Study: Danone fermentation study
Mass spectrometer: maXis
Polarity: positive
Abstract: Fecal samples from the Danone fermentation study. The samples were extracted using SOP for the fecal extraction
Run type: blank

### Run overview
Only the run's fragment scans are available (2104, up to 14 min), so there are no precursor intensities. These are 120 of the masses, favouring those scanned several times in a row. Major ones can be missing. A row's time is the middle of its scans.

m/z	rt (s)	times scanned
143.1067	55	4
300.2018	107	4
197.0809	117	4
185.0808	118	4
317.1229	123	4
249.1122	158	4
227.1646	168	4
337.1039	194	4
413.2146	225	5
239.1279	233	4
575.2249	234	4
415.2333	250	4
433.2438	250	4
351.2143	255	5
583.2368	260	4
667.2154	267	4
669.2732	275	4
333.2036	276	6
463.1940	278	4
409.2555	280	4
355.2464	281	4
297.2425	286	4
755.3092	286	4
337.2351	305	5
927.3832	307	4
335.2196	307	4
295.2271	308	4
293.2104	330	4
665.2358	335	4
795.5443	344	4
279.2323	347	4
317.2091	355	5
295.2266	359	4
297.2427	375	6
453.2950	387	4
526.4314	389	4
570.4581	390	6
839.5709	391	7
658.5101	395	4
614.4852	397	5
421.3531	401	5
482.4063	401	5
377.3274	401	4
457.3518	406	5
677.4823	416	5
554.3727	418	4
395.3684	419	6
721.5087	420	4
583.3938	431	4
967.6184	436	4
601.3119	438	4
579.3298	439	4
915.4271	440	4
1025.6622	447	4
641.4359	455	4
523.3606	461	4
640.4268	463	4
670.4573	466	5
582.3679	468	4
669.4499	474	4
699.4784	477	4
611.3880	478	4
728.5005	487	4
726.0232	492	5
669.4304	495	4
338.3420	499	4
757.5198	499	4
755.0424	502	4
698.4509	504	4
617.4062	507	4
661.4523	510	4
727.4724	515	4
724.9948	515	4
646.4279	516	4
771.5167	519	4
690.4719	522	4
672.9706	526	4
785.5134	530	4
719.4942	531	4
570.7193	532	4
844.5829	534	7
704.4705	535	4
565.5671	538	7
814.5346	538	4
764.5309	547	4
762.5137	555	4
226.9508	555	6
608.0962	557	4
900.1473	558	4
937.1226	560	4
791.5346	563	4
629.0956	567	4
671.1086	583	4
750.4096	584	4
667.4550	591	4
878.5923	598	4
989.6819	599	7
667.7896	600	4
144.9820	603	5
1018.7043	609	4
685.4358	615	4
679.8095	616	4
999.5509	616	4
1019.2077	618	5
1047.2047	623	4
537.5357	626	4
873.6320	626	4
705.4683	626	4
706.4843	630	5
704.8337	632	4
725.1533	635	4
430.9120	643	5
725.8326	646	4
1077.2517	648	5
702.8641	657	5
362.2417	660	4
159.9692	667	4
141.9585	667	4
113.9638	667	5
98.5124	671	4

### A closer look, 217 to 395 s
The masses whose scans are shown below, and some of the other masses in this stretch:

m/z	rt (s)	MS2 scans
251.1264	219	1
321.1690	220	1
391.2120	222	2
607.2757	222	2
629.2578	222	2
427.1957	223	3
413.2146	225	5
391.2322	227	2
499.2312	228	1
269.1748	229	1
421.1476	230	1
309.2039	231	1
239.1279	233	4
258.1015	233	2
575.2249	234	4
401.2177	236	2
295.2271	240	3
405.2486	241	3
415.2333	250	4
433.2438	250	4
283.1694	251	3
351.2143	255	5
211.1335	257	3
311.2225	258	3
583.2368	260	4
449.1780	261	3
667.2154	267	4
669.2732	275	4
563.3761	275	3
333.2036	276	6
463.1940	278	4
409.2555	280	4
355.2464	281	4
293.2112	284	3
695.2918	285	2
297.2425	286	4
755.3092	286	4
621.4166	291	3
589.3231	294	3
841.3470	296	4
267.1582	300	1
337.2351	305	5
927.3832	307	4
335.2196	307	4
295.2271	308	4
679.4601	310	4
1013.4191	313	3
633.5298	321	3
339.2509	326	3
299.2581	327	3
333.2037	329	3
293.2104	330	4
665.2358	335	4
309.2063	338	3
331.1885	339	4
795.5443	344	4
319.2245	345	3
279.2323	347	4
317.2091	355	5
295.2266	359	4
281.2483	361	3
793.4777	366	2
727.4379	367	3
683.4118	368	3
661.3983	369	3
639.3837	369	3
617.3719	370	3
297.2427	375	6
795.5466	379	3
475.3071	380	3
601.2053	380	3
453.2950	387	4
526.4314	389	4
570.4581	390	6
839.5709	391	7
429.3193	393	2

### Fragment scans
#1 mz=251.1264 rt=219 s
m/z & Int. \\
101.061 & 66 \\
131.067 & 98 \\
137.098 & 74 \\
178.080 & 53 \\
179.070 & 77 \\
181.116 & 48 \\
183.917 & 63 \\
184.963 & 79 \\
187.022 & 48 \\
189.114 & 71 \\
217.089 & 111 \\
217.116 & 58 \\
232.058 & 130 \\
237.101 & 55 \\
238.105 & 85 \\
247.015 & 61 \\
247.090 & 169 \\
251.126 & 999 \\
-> Best ion formula, uncertain: C12H20NaO4+. A better scan would help confirm this.

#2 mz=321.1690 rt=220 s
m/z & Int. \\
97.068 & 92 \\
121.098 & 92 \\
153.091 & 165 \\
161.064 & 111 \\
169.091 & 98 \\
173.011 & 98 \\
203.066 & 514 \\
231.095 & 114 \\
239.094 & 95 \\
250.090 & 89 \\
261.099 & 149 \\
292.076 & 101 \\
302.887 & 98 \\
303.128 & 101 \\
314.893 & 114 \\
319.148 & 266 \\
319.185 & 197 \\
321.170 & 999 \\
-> Unassigned.

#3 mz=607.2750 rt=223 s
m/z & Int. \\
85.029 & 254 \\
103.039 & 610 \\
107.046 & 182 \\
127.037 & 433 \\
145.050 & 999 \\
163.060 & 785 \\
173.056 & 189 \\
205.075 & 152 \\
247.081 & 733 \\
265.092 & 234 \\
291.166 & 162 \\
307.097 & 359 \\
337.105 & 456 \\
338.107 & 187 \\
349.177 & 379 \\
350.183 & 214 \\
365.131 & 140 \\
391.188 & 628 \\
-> Ion C31H43O12+, likely [M+H]+ of C31H42O12; structure open. A better scan would help confirm this.
Candidates for C31H42O12 [M+H]+, with the chance of each:
  CC(O)(CC(=O)O)CC(=O)OCC1OC(OC(CCCCc2ccc(O)cc2)CCc2ccc(O)cc2)C(O)C(O)C1O (in silico), p=0.11
  something else, p=0.89
Annotated peaks:
  307.097 = C19H15O4+
  265.092 = C10H17O8+
  247.081 = C10H15O7+
  163.060 = C6H11O5+
  145.050 = C6H9O4+
  103.039 = C4H7O3+
  85.029 = C4H5O2+

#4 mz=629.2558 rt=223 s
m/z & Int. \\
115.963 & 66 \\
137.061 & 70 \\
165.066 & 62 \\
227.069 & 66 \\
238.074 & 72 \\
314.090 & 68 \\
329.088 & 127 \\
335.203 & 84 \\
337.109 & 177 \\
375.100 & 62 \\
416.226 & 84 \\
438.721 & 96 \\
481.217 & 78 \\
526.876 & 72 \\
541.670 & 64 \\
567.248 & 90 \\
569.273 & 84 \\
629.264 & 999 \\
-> Elutes with scan 3, and the two masses fit one molecule, C31H42O12, as [M+H]+ there and [M+Na]+ here. From this scan alone: Unassigned.

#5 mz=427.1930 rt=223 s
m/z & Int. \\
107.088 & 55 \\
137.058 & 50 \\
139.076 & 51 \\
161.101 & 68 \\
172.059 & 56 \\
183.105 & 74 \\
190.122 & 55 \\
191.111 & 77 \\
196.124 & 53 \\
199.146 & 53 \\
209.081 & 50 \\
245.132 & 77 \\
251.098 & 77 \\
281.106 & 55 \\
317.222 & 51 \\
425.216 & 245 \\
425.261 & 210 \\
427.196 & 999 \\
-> Best ion formula, uncertain: C19H32NaO9+. Another ion of the same compound would help confirm this.

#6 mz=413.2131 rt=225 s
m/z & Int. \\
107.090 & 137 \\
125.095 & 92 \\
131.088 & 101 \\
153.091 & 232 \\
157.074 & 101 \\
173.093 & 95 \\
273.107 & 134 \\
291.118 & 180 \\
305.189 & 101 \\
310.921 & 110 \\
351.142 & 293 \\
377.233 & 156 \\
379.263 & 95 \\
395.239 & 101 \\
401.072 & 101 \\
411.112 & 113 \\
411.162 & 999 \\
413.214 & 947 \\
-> Best ion formula, uncertain: C19H34NaO8+. Another ion of the same compound would help confirm this. Much of the strong signal is not assigned to this ion.

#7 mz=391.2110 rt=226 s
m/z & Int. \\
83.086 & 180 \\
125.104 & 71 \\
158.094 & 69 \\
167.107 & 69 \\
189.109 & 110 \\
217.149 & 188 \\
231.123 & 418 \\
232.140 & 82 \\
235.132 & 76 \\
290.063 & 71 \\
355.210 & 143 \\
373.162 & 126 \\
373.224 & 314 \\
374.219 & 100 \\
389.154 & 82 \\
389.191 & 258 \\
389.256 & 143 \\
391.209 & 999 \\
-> Best ion formula, uncertain: C22H31O6+.

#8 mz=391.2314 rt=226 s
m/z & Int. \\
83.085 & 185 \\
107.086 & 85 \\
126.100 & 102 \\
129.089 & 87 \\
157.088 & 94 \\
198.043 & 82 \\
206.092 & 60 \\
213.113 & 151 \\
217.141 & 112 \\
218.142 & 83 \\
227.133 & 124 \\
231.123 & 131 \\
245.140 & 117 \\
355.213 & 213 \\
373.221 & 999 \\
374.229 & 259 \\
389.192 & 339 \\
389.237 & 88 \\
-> Best ion formula, uncertain: C20H31N4O4+. A better scan would help confirm this.
Annotated peaks:
  374.229 = C20H30N4O3+•
  373.221 = C20H29N4O3+ loss of H2O
  355.213 = C20H27N4O2+ loss of 2 H2O
  245.140 = C13H17N4O+
  231.123 = C12H15N4O+
  206.092 = C10H12N3O2+
  107.086 = C8H11+
  83.085 = C6H11+

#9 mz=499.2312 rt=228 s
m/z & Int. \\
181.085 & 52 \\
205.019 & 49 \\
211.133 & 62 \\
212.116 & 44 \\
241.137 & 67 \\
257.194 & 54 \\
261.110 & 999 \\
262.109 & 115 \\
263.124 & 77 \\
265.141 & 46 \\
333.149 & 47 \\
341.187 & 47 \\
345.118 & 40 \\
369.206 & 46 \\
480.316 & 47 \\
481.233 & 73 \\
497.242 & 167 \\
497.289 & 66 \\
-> Best ion formula, uncertain: C26H36NaO8+.
Annotated peaks:
  369.206 = C23H29O4+
  265.141 = C13H22NaO4+
  263.124 = C13H20NaO4+
  261.110 = C13H18NaO4+
  211.133 = C12H19O3+

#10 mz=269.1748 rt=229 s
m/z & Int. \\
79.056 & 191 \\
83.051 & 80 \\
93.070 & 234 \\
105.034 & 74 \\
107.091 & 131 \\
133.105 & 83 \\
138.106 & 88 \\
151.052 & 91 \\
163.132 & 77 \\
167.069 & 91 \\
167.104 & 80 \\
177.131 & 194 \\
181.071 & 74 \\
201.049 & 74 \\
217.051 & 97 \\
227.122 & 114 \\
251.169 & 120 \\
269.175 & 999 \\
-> The ion is C15H25O4+.

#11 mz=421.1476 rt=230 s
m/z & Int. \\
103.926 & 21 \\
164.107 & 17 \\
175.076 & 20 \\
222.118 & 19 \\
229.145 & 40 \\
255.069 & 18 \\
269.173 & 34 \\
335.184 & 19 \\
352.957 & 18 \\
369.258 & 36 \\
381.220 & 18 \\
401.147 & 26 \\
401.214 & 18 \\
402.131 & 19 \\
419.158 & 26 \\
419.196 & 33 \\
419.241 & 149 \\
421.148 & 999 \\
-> Best ion formula, uncertain: C20H22N4NaO5+. Another ion of the same compound would help confirm this.

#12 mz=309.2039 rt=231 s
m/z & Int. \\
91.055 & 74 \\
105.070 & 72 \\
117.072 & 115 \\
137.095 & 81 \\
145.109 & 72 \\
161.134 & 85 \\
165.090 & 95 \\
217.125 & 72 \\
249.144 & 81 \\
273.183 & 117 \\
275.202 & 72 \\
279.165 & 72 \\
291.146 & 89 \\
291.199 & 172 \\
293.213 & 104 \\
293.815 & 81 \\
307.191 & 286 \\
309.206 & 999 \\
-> Best ion formula, uncertain: C18H29O4+. A better scan would help confirm this.

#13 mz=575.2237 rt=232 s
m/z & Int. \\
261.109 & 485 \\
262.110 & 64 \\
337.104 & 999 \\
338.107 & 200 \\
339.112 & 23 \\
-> Best ion formula, uncertain: C31H36NaO9+.
Annotated peaks:
  337.104 = C18H18NaO5+
  261.109 = C13H18NaO4+

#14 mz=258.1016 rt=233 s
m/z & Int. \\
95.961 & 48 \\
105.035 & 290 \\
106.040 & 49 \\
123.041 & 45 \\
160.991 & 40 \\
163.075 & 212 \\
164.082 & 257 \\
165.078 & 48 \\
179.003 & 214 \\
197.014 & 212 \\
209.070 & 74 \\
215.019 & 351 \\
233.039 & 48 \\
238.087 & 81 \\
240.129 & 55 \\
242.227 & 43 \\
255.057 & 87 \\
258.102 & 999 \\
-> Likely calcium adduct ion: CaC10H20NO4+.

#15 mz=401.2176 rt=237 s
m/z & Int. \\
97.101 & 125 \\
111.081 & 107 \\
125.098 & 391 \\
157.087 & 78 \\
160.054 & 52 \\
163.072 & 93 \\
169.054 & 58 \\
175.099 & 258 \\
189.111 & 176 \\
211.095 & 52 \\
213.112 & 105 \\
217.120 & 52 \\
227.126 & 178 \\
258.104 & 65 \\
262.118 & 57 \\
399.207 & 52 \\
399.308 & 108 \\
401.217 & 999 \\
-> Best ion formula, uncertain: C20H33O8+. A better scan would help confirm this.

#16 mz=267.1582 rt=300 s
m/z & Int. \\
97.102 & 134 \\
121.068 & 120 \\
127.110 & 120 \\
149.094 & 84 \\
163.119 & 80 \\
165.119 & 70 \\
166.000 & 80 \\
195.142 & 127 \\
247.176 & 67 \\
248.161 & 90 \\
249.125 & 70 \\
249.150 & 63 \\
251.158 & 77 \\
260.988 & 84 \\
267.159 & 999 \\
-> Best ion formula, uncertain: C15H23O4+. The call may need more than this one scan.

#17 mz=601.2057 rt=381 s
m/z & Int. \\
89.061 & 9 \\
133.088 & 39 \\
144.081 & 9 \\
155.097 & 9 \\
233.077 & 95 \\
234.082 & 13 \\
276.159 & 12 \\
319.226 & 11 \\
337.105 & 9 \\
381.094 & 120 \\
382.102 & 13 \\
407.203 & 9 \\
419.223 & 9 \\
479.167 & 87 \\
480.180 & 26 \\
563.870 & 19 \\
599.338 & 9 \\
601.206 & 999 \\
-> Best ion formula, uncertain: C32H34NaO10+. A better scan would help confirm this.
Annotated peaks:
  601.206 = C32H34NaO10+ precursor
  479.167 = C25H28NaO8+
  419.223 = C27H31O4+
  381.094 = C19H18NaO7+
  233.077 = C11H14NaO4+

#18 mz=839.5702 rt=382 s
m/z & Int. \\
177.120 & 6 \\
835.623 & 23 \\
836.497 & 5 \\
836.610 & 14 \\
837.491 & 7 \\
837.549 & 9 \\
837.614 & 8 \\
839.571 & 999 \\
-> Best ion formula, uncertain: C41H84NaO15+. Another ion of the same compound would help confirm this.

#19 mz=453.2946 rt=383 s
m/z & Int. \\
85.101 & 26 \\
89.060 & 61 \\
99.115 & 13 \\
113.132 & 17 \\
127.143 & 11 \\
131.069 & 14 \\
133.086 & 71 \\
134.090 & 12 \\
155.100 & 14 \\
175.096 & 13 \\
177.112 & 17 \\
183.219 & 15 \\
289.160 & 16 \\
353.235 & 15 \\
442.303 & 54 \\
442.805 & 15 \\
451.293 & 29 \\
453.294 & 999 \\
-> By mass alone: 133.086 C6H13O3+, 113.132 C8H17+, 89.060 C4H9O2+, 85.101 C6H13+. Commonly read as 133.086 (polyethylene glycol unit), 89.060 (polyethylene glycol unit), though other structures fit.

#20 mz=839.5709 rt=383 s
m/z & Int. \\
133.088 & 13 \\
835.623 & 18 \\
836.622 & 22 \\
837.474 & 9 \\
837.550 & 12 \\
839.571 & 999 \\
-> Best ion formula, uncertain: C41H84NaO15+. Another ion of the same compound would help confirm this.

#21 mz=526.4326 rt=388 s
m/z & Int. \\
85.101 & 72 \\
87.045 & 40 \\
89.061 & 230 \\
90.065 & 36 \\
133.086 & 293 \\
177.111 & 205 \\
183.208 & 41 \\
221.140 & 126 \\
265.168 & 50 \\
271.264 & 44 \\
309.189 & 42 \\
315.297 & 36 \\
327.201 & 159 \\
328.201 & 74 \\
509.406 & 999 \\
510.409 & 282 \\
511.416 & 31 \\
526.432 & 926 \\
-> Ion C27H60NO8+, likely [M+NH4]+ of C27H56O8; structure open.
Candidates for C27H56O8 [M+NH4]+, with the chance of each:
  CCCCCCCCCCCCCOCCOCCOCCOCCOCCOCCOCCO, p=0.23
  CC(C)CCCCCCCCCCOCCOCCOCCOCCOCCOCCOCCO, p=0.16
  something else, p=0.61
Annotated peaks:
  526.432 = C27H60NO8+ precursor
  509.406 = C27H57O8+ loss of NH3
  327.201 = C14H31O8+
  271.264 = C17H35O2+
  85.101 = C6H13+

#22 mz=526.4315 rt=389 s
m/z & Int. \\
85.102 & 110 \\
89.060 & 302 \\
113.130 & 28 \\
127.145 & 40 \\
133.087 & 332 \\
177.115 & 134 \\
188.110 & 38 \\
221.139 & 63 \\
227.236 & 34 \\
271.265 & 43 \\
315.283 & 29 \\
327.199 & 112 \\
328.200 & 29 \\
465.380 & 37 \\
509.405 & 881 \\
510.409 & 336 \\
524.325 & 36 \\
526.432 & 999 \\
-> Ion C27H60NO8+, likely [M+NH4]+ of C27H56O8; structure open.
Candidates for C27H56O8 [M+NH4]+, with the chance of each:
  CCCCCCCCCCCCCOCCOCCOCCOCCOCCOCCOCCO, p=0.23
  CC(C)CCCCCCCCCCOCCOCCOCCOCCOCCOCCOCCO, p=0.16
  something else, p=0.61
Annotated peaks:
  526.432 = C27H60NO8+ precursor
  509.405 = C27H57O8+ loss of NH3
  465.380 = C25H53O7+ loss of C2H7NO
  327.199 = C14H31O8+
  85.102 = C6H13+

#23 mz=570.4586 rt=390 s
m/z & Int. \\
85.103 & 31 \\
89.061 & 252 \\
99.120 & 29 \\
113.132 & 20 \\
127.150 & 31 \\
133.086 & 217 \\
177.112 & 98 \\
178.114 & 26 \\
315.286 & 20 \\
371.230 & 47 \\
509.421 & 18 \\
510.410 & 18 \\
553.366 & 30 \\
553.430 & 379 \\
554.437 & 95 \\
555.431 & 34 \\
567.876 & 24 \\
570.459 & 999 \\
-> Losses from the precursor: NH3 to 553.430. By mass alone: 113.132 C8H17+.

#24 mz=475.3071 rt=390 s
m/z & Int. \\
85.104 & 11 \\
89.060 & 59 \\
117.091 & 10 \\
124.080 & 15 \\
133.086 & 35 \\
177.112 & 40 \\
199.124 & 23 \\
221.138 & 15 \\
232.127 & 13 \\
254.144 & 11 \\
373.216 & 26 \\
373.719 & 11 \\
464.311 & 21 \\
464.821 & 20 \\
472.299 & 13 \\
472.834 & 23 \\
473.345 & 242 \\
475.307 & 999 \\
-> By mass alone: 133.086 C6H13O3+, 89.060 C4H9O2+. Commonly read as 89.060 (polyethylene glycol unit), though other structures fit.

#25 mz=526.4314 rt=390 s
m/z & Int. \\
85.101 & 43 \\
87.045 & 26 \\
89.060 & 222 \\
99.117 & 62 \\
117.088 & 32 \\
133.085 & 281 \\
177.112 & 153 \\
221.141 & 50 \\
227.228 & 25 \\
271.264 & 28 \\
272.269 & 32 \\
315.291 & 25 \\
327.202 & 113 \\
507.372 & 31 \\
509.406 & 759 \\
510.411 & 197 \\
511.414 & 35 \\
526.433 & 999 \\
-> Ion C27H60NO8+, likely [M+NH4]+ of C27H56O8; structure open.
Candidates for C27H56O8 [M+NH4]+, with the chance of each:
  CCCCCCCCCCCCCOCCOCCOCCOCCOCCOCCOCCO, p=0.23
  CC(C)CCCCCCCCCCOCCOCCOCCOCCOCCOCCOCCO, p=0.16
  something else, p=0.61
Annotated peaks:
  526.433 = C27H60NO8+ precursor
  509.406 = C27H57O8+ loss of NH3
  327.202 = C14H31O8+
  99.117 = C7H15+
  85.101 = C6H13+

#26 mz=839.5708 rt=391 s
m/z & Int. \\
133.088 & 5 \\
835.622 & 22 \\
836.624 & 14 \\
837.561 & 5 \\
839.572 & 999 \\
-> Best ion formula, uncertain: C41H84NaO15+. Another ion of the same compound would help confirm this.

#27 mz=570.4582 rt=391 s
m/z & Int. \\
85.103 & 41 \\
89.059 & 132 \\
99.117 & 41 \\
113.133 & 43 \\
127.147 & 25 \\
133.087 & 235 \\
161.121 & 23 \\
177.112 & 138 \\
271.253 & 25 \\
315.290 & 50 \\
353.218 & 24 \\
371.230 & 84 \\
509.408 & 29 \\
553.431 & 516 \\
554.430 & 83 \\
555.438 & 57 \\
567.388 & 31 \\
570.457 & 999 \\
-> Best ion formula, uncertain: C29H64NO9+. The call may need more than this one scan.
Candidates for C29H60O9 [M+NH4]+, with the chance of each:
  CCCCCCCCCCCCCOCCOCCOCCOCCOCCOCCOCCOCCO, p=0.19
  CC(C)CCCCCCCCCCOCCOCCOCCOCCOCCOCCOCCOCCO, p=0.05
  something else, p=0.76
Annotated peaks:
  570.457 = C29H64NO9+ precursor
  553.431 = C29H61O9+ loss of NH3
  177.112 = C8H17O4+
  127.147 = C9H19+
  113.133 = C8H17+
  99.117 = C7H15+
  89.059 = C4H9O2+

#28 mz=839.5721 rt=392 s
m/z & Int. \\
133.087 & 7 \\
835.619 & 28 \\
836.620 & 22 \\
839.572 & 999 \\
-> Best ion formula, uncertain: C41H84NaO15+. Another ion of the same compound would help confirm this.

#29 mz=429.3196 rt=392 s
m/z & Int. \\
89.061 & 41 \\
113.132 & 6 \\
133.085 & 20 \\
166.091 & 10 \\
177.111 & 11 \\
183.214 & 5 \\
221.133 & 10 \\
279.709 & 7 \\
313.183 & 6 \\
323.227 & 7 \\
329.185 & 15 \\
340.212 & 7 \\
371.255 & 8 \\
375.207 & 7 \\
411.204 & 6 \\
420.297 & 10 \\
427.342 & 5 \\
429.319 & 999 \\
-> Best ion formula, uncertain: C22H46NaO6+. A better scan would help confirm this.

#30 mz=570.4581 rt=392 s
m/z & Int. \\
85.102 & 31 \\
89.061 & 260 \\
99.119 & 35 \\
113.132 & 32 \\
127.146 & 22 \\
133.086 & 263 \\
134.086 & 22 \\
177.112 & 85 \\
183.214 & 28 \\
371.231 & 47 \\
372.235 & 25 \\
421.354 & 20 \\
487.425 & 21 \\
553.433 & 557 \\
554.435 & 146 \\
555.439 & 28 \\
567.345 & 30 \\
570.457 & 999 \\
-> Losses from the precursor: NH3 to 553.433. By mass alone: 133.086 C6H13O3+, 113.132 C8H17+. Commonly read as 133.086 (polyethylene glycol unit), though other structures fit.

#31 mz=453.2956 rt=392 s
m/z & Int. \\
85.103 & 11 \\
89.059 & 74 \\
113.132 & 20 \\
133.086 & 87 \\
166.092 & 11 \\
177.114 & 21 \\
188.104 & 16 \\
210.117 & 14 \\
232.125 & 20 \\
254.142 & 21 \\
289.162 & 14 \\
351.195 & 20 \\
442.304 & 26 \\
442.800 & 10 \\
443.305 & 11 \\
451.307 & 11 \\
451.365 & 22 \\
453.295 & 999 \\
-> By mass alone: 133.086 C6H13O3+, 113.132 C8H17+, 89.059 C4H9O2+. Commonly read as 133.086 (polyethylene glycol unit), 89.059 (polyethylene glycol unit), though other structures fit.

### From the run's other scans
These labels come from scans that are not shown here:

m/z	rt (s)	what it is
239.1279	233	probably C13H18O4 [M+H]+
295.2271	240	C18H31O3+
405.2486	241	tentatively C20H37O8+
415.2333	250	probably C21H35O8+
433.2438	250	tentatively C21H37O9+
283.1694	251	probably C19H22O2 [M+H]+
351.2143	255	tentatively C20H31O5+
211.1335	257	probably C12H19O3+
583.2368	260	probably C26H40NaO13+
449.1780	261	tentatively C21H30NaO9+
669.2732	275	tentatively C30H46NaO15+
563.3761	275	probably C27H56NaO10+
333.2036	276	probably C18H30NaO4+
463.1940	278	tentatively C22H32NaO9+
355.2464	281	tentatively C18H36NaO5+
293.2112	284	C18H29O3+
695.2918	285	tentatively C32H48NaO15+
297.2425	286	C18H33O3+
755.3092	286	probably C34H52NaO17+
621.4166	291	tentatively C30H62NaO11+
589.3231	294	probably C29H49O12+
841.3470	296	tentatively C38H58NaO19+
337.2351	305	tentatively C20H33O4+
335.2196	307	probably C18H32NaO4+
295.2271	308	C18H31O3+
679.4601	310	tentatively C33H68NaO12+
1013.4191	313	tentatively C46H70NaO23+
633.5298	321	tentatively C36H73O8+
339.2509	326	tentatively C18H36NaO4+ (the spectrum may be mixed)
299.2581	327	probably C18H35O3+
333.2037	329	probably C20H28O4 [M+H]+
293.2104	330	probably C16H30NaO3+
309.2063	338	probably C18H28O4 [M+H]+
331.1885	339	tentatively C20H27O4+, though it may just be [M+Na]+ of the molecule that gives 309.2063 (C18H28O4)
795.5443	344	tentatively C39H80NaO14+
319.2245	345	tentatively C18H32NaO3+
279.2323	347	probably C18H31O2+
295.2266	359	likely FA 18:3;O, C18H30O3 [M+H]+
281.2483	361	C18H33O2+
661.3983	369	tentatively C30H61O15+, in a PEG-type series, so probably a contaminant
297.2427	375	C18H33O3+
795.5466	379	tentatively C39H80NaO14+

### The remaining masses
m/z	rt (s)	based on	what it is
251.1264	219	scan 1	tentatively C12H20NaO4+
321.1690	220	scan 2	unknown
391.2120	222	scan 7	tentatively C22H31O6+
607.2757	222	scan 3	probably C31H42O12 [M+H]+
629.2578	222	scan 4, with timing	probably [M+Na]+ of the molecule that gives 607.2757 (C31H42O12)
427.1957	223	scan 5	tentatively C19H32NaO9+
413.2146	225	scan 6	tentatively C19H34NaO8+ (the spectrum may be mixed)
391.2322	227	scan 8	tentatively C20H31N4O4+
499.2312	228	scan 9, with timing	probably [2M+Na]+ of the molecule that gives 239.1279 (C13H18O4)
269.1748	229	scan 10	probably C15H25O4+
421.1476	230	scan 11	tentatively C20H22N4NaO5+
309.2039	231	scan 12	tentatively C18H29O4+
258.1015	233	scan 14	probably a calcium adduct ion
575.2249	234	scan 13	tentatively C31H36NaO9+
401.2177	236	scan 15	tentatively C20H33O8+
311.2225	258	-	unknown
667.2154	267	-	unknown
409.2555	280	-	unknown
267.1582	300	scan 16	tentatively C15H23O4+
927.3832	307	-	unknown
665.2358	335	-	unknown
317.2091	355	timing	probably [M+Na]+ of the molecule that gives 295.2266 (likely FA 18:3;O)
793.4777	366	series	likely a PEG-type polymer or detergent, one of a series with steps of C2H4O
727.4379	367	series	likely a PEG-type polymer or detergent, one of a series with steps of C2H4O
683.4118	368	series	likely a PEG-type polymer or detergent, one of a series with steps of C2H4O
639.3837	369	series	likely a PEG-type polymer or detergent, one of a series with steps of C2H4O
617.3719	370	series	likely a PEG-type polymer or detergent, one of a series with steps of C2H4O
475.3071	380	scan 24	unknown
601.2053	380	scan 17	tentatively C32H34NaO10+
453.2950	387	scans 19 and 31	unknown
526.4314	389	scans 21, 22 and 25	probably C27H56O8 [M+NH4]+, in a PEG-type series, so probably a contaminant
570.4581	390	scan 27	tentatively C29H64NO9+, in a PEG-type series, so probably a contaminant
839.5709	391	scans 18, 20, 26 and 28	tentatively C41H84NaO15+
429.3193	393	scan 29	tentatively C22H46NaO6+, in a PEG-type series, so probably a contaminant

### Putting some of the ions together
- At 222 s, 2 masses probably come from one molecule, C31H42O12: 607.2757 [M+H]+ and 629.2578 [M+Na]+.
- At 233 s, 2 masses probably come from one molecule, C13H18O4: 239.1279 [M+H]+ and 499.2312 [2M+Na]+.
- At 359 s, 2 masses probably come from one molecule, likely FA 18:3;O (C18H30O3): 295.2266 [M+H]+ and 317.2091 [M+Na]+.